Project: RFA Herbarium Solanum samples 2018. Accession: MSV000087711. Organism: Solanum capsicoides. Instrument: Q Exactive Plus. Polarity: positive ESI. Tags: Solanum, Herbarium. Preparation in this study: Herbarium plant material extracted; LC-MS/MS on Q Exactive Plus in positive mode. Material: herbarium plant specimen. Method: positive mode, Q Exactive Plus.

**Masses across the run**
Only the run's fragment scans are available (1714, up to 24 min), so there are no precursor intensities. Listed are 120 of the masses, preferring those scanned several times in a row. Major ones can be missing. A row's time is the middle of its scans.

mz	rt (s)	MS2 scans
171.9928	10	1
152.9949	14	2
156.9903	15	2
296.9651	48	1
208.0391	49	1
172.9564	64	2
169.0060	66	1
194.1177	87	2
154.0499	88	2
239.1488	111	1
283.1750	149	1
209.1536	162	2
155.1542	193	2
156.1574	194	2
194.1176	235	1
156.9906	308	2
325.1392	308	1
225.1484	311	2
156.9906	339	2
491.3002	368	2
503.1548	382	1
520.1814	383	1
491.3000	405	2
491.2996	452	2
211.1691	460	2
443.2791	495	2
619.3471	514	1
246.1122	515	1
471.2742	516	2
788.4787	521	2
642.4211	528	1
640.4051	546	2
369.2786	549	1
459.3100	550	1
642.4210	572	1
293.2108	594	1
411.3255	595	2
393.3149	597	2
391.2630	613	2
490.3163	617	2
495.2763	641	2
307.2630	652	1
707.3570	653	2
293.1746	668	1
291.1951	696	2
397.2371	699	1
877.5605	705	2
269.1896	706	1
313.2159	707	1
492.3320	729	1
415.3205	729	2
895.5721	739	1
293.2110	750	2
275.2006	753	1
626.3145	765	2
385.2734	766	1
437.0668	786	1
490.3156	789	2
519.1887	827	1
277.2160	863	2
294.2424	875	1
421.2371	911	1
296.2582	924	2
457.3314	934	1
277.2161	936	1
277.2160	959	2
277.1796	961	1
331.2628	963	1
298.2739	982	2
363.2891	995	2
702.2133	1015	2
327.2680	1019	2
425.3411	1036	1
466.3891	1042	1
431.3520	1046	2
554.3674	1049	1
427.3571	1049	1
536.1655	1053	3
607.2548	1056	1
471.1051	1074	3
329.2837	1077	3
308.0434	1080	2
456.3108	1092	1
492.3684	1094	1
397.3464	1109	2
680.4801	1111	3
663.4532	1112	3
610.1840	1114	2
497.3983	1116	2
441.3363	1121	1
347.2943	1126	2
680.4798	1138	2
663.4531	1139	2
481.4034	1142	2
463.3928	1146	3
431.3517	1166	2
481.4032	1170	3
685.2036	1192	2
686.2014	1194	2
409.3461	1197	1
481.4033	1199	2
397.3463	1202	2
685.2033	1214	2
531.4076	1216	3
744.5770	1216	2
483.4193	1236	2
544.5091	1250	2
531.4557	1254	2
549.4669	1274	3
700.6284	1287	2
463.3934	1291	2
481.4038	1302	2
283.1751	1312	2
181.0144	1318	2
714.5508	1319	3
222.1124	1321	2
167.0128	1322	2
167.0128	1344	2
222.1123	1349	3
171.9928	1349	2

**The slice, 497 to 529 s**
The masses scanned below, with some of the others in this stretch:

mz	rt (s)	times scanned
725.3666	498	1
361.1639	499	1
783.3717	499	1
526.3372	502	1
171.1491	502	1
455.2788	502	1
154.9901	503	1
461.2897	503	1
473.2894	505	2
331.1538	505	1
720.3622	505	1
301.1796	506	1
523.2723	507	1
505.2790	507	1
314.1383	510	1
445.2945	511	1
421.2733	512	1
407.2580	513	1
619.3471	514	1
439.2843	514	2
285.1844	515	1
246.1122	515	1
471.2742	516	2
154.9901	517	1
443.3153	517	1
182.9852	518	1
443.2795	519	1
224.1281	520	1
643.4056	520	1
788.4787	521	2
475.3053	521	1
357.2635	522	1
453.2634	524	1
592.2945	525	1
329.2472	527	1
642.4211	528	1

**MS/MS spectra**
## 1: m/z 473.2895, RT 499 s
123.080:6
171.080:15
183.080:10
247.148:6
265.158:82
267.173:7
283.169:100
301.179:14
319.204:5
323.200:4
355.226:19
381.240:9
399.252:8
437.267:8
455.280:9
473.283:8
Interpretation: The ion is C28H41O6+. Likely class: Steroids and steroid derivatives.
Peak assignments:
123.080 C8H11O+
171.080 C12H11O+
183.080 C13H11O+
247.148 C19H19+
265.158 C19H21O+
283.169 C19H23O2+
301.179 C19H25O3+
323.200 C22H27O2+
355.226 C23H31O3+
399.252 C25H35O4+
455.280 C28H39O5+

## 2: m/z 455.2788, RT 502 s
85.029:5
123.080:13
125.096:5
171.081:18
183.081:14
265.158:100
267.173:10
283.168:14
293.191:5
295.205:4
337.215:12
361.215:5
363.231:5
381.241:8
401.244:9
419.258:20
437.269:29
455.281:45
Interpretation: The ion is C28H39O5+.
Peak assignments:
85.029 C4H5O2+
123.080 C8H11O+
125.096 C8H13O+
171.081 C12H11O+
183.081 C13H11O+
265.158 C19H21O+
283.168 C19H23O2+
293.191 C21H25O+
361.215 C25H29O2+
363.231 C25H31O2+
419.258 C28H35O3+
437.269 C28H37O4+
455.281 C28H39O5+ precursor

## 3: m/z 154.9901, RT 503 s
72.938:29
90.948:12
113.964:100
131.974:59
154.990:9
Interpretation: Likely inorganic or metal-containing ion.

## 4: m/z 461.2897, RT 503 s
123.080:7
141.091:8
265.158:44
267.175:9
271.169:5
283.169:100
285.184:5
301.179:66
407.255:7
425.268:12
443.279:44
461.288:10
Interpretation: The ion is C27H41O6+.
Peak assignments:
123.080 C8H11O+
141.091 C8H13O2+
267.175 C19H23O+
271.169 C18H23O2+
283.169 C19H23O2+
301.179 C19H25O3+
425.268 C27H37O4+
443.279 C27H39O5+
461.288 C27H41O6+ precursor

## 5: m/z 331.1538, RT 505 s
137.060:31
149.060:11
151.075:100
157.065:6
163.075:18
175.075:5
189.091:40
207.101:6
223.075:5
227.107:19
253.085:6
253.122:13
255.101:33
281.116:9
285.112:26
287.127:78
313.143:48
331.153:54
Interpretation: The ion is C19H23O5+.
Peak assignments:
137.060 C8H9O2+
149.060 C9H9O2+
151.075 C9H11O2+
157.065 C11H9O+
163.075 C10H11O2+
175.075 C11H11O2+
189.091 C12H13O2+
207.101 C12H15O3+
227.107 C15H15O2+
253.085 C16H13O3+
253.122 C17H17O2+
255.101 C16H15O3+
285.112 C17H17O4+
287.127 C17H19O4+
313.143 C19H21O4+
331.153 C19H23O5+ precursor
Ranked candidates for C19H22O5 [M+H]+:
Tetrahydrosappanone A Trimethyl Ether, COc1ccc2c(c1)OCC(Cc1ccc(OC)c(OC)c1)C2O 8%
COc1cc(C2Cc3cc(CCCO)cc(OC)c3O2)ccc1O (in silico) 7%
Fragransol B, COc1cc(C2Oc3c(OC)cc(CCO)cc3C2C)ccc1O 4%
none of these 81%

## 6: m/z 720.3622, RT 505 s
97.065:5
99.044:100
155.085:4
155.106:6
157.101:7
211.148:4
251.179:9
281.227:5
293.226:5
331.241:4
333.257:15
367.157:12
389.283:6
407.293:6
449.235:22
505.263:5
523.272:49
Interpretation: Fragments with one fitting formula: 157.101 C12H13+, 155.106 C9H15O2+, 99.044 C5H7O2+. Formula: undetermined. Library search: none.

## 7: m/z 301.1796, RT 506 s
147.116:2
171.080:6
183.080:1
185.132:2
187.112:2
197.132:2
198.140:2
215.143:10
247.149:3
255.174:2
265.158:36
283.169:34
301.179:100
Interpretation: The ion is C19H25O3+.
Peak assignments:
147.116 C11H15+
171.080 C12H11O+
183.080 C13H11O+
185.132 C14H17+
187.112 C13H15O+
197.132 C15H17+
215.143 C15H19O+
255.174 C18H23O+
265.158 C19H21O+
283.169 C19H23O2+
301.179 C19H25O3+ precursor

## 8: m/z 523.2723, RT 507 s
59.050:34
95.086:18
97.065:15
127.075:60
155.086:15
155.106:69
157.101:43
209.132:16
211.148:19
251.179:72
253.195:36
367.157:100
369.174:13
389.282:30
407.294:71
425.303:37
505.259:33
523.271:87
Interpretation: Tentative composition C28H43O7S+. Likely class: Steroids and steroid derivatives.
Peak assignments:
59.050 C3H7O+
95.086 C7H11+
97.065 C6H9O+
127.075 C7H11O2+
155.086 C12H11+
155.106 C9H15O2+
157.101 C12H13+
209.132 C16H17+
211.148 C16H19+
251.179 C19H23+
253.195 C19H25+
367.157 C19H27O5S+
369.174 C19H29O5S+
523.271 C28H43O7S+ precursor

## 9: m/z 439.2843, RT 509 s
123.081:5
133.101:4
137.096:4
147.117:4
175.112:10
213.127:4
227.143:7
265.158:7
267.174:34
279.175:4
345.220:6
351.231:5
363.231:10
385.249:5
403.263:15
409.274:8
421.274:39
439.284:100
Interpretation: The ion is C28H39O4+.
Peak assignments:
123.081 C8H11O+
133.101 C10H13+
137.096 C9H13O+
147.117 C11H15+
175.112 C12H15O+
213.127 C15H17O+
227.143 C16H19O+
265.158 C19H21O+
267.174 C19H23O+
279.175 C20H23O+
345.220 C25H29O+
351.231 C24H31O2+
363.231 C25H31O2+
403.263 C28H35O2+
409.274 C27H37O3+
421.274 C28H37O3+
439.284 C28H39O4+ precursor

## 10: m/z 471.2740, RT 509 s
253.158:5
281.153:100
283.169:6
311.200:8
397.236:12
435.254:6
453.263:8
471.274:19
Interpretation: The ion is C28H39O6+.
Peak assignments:
253.158 C18H21O+
281.153 C19H21O2+
283.169 C19H23O2+
311.200 C21H27O2+
397.236 C25H33O4+
435.254 C28H35O4+
453.263 C28H37O5+
471.274 C28H39O6+ precursor

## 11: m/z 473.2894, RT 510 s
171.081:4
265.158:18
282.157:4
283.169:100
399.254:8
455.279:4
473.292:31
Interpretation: The ion is C28H41O6+.
Peak assignments:
171.081 C12H11O+
265.158 C19H21O+
283.169 C19H23O2+
399.254 C25H35O4+
455.279 C28H39O5+
473.292 C28H41O6+ precursor

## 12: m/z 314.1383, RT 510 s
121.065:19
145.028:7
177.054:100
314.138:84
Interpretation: The ion is C18H20NO4+. Likely class: Phenols.
Peak assignments:
121.065 C8H9O+
145.028 C9H5O2+
177.054 C10H9O3+
314.138 C18H20NO4+ precursor

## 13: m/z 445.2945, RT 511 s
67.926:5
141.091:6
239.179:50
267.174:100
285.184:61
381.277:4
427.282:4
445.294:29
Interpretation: The ion is C27H41O5+. Likely class: Steroids and steroid derivatives.
Peak assignments:
141.091 C8H13O2+
239.179 C18H23+
267.174 C19H23O+
285.184 C19H25O2+
445.294 C27H41O5+ precursor

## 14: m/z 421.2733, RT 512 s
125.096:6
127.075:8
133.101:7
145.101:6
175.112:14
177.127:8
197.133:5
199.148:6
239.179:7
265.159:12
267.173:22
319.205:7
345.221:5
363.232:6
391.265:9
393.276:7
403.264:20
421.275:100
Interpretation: The ion is C28H37O3+.
Peak assignments:
125.096 C8H13O+
127.075 C7H11O2+
133.101 C10H13+
145.101 C11H13+
175.112 C12H15O+
177.127 C12H17O+
197.133 C15H17+
199.148 C15H19+
239.179 C18H23+
265.159 C19H21O+
267.173 C19H23O+
319.205 C23H27O+
345.221 C25H29O+
363.232 C25H31O2+
403.264 C28H35O2+
421.275 C28H37O3+ precursor

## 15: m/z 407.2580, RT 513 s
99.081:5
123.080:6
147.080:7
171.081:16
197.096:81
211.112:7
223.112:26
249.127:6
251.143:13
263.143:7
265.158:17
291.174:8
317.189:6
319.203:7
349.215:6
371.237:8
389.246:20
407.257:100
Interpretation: The ion is C27H35O3+.
Peak assignments:
99.081 C6H11O+
123.080 C8H11O+
147.080 C10H11O+
171.081 C12H11O+
197.096 C14H13O+
211.112 C15H15O+
223.112 C16H15O+
249.127 C18H17O+
251.143 C18H19O+
263.143 C19H19O+
265.158 C19H21O+
291.174 C21H23O+
371.237 C27H31O+
389.246 C27H33O2+
407.257 C27H35O3+ precursor

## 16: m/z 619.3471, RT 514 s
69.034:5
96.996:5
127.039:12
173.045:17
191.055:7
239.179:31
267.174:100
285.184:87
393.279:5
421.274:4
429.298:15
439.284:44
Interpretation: The ion is C34H51O10+. Likely class: Steroids and steroid derivatives.
Peak assignments:
69.034 C4H5O+
127.039 C6H7O3+
173.045 C7H9O5+
191.055 C7H11O6+
239.179 C18H23+
267.174 C19H23O+
285.184 C19H25O2+
393.279 C27H37O2+
421.274 C28H37O3+
439.284 C28H39O4+

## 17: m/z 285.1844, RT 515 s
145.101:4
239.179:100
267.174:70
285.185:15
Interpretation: The ion is C19H25O2+.
Peak assignments:
145.101 C11H13+
239.179 C18H23+
267.174 C19H23O+
285.185 C19H25O2+ precursor

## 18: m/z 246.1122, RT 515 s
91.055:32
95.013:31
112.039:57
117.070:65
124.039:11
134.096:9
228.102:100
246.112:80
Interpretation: The ion is C14H16NO3+. Likely class: Benzene and substituted derivatives.
Peak assignments:
91.055 C7H7+
95.013 C5H3O2+
112.039 C5H6NO2+
117.070 C9H9+
124.039 C6H6NO2+
134.096 C9H12N+
228.102 C14H14NO2+
246.112 C14H16NO3+ precursor

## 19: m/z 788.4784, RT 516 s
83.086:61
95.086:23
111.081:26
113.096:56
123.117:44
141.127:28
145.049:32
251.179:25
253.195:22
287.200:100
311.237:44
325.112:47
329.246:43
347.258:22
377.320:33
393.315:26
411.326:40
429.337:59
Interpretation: C40H70NO14+; most likely C40H66O14 as [M+NH4]+. No structure assigned. Likely class: Steroids and steroid derivatives.
Peak assignments:
83.086 C6H11+
95.086 C7H11+
111.081 C7H11O+
113.096 C7H13O+
123.117 C9H15+
141.127 C9H17O+
145.049 C6H9O4+
251.179 C19H23+
253.195 C19H25+
287.200 C19H27O2+
311.237 C22H31O+
325.112 C12H21O10+
329.246 C22H33O2+
347.258 C22H35O3+
377.320 C28H41+
393.315 C28H41O+
411.326 C28H43O2+
429.337 C28H45O3+

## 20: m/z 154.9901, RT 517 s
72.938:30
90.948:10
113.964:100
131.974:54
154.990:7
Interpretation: Likely inorganic or metal-containing ion.

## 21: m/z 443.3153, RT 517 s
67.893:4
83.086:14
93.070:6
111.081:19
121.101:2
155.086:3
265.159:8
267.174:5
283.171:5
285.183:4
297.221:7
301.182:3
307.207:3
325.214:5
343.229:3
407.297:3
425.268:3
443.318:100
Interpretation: Tentative formulas, best first: C28H43O4+, score 0.64. Assuming C28H43O4+: assigned product ions: 297.221 C21H29O+, 267.174 C19H23O+, 155.086 C12H11+, 111.081 C7H11O+, 93.070 C7H9+, 83.086 C6H11+. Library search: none.

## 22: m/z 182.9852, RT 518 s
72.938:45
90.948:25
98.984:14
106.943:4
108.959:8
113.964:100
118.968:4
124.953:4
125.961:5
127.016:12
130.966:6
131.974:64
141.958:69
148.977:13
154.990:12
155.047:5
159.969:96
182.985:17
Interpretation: Likely inorganic or metal-containing ion.

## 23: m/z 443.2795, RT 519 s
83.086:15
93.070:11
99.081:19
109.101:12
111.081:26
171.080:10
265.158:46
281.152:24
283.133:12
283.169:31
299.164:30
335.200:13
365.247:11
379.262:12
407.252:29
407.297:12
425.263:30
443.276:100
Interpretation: Tentative formulas, best first: C27H39O5+, score 0.75. Assuming C27H39O5+: assigned ions: 379.262 C26H35O2+, 365.247 C25H33O2+, 299.164 C19H23O3+, 283.169 C19H23O2+, 283.133 C18H19O3+, 265.158 C19H21O+, 171.080 C12H11O+, 111.081 C7H11O+, 109.101 C8H13+, 99.081 C6H11O+, 93.070 C7H9+, 83.086 C6H11+. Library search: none.

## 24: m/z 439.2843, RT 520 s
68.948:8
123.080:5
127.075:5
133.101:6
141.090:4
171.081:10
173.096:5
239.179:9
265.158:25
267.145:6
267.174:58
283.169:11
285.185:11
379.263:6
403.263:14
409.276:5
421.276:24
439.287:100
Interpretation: Precursor loses 2 H2O to 403.263, C2H4O2 to 379.263. Fragments with one fitting formula: 133.101 C10H13+, 127.075 C7H11O2+, 123.080 C8H11O+. Formula: undetermined. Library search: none.

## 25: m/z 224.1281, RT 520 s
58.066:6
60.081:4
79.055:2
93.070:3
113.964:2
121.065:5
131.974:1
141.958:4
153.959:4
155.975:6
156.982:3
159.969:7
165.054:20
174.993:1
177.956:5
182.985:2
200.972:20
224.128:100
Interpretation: Tentative composition C12H18NO3+.

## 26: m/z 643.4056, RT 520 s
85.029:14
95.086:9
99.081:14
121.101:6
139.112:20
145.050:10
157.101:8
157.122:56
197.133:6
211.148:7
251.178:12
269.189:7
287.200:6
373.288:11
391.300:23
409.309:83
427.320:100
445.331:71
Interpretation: Tentative composition C34H59O11+. Much of the strong signal is not assigned to this ion.

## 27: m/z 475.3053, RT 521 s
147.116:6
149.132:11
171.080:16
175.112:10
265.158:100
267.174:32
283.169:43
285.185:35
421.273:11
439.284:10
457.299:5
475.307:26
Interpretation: C28H43O6+; most likely C28H42O6 as [M+H]+. No structure assigned. Likely class: Steroids and steroid derivatives.
Peak assignments:
147.116 C11H15+
149.132 C11H17+
171.080 C12H11O+
175.112 C12H15O+
267.174 C19H23O+
283.169 C19H23O2+
285.185 C19H25O2+
421.273 C28H37O3+
439.284 C28H39O4+
475.307 C28H43O6+ precursor

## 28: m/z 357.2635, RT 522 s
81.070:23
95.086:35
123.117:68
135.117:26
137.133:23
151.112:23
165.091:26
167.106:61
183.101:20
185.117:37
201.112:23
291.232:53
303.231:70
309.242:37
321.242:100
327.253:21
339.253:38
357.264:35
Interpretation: [M+H]+ of C20H36O5; a weak lead is Lagochilin, CC1CCC2C(C)(CO)C(O)CCC2(C)C12CCC(CO)(CCO)O2 or something close to it.
Peak assignments:
81.070 C6H9+
95.086 C7H11+
123.117 C9H15+
135.117 C10H15+
137.133 C10H17+
151.112 C10H15O+
165.091 C10H13O2+
167.106 C10H15O2+
183.101 C10H15O3+
185.117 C10H17O3+
201.112 C10H17O4+
291.232 C19H31O2+
303.231 C20H31O2+
309.242 C19H33O3+
321.242 C20H33O3+
327.253 C19H35O4+
339.253 C20H35O4+
357.264 C20H37O5+ precursor

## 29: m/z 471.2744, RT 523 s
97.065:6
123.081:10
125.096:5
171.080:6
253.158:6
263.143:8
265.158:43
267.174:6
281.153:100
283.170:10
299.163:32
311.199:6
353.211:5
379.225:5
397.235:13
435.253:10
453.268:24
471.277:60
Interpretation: The ion is C28H39O6+.
Peak assignments:
97.065 C6H9O+
123.081 C8H11O+
125.096 C8H13O+
171.080 C12H11O+
253.158 C18H21O+
263.143 C19H19O+
265.158 C19H21O+
267.174 C19H23O+
281.153 C19H21O2+
283.170 C19H23O2+
299.163 C19H23O3+
353.211 C23H29O3+
435.253 C28H35O4+
471.277 C28H39O6+ precursor

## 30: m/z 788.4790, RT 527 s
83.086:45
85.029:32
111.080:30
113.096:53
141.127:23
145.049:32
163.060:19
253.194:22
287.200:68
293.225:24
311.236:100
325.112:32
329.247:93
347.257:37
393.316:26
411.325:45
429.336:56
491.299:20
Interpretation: C40H70NO14+; most likely C40H66O14 as [M+NH4]+. No structure assigned. Likely class: Steroids and steroid derivatives.
Peak assignments:
83.086 C6H11+
85.029 C4H5O2+
111.080 C7H11O+
113.096 C7H13O+
141.127 C9H17O+
145.049 C6H9O4+
163.060 C6H11O5+
287.200 C19H27O2+
311.236 C22H31O+
325.112 C12H21O10+
329.247 C22H33O2+
347.257 C22H35O3+
393.316 C28H41O+
411.325 C28H43O2+
429.336 C28H45O3+

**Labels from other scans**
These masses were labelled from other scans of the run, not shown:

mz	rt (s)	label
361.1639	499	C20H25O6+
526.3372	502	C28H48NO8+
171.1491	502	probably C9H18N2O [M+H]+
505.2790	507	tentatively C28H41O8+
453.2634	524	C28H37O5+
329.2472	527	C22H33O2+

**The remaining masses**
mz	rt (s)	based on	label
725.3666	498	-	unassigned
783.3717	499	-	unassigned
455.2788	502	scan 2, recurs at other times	C28H39O5+ (perhaps background, or a peak's tail)
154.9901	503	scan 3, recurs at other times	probably an inorganic or metal-containing ion (perhaps background, or a peak's tail)
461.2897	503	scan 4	C27H41O6+
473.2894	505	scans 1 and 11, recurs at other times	C28H41O6+ (perhaps background, or a peak's tail)
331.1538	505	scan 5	C19H23O5+
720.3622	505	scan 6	unassigned
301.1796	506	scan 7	C19H25O3+
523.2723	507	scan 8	tentatively C28H43O7S+
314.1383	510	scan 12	C18H20NO4+
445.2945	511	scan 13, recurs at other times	C27H41O5+ (perhaps background, or a peak's tail)
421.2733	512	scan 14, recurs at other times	C28H37O3+ (perhaps background, or a peak's tail)
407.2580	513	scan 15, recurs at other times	C27H35O3+ (perhaps background, or a peak's tail)
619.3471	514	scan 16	C34H51O10+
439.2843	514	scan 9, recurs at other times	C28H39O4+ (perhaps background, or a peak's tail)
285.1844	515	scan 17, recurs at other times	C19H25O2+ (perhaps background, or a peak's tail)
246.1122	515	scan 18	C14H16NO3+
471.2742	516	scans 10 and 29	C28H39O6+
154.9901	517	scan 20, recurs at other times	probably an inorganic or metal-containing ion (perhaps background, or a peak's tail)
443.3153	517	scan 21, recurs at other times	unassigned (perhaps background, or a peak's tail)
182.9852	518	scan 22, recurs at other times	probably an inorganic or metal-containing ion (perhaps background, or a peak's tail)
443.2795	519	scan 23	unassigned
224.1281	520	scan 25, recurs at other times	tentatively C12H18NO3+ (perhaps background, or a peak's tail)
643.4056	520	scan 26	tentatively C34H59O11+ (the spectrum may be mixed)
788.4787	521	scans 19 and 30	probably C40H66O14 [M+NH4]+
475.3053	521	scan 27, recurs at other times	probably C28H42O6 [M+H]+ (perhaps background, or a peak's tail)
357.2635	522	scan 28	tentatively Lagochilin or an isomer, C20H36O5 [M+H]+
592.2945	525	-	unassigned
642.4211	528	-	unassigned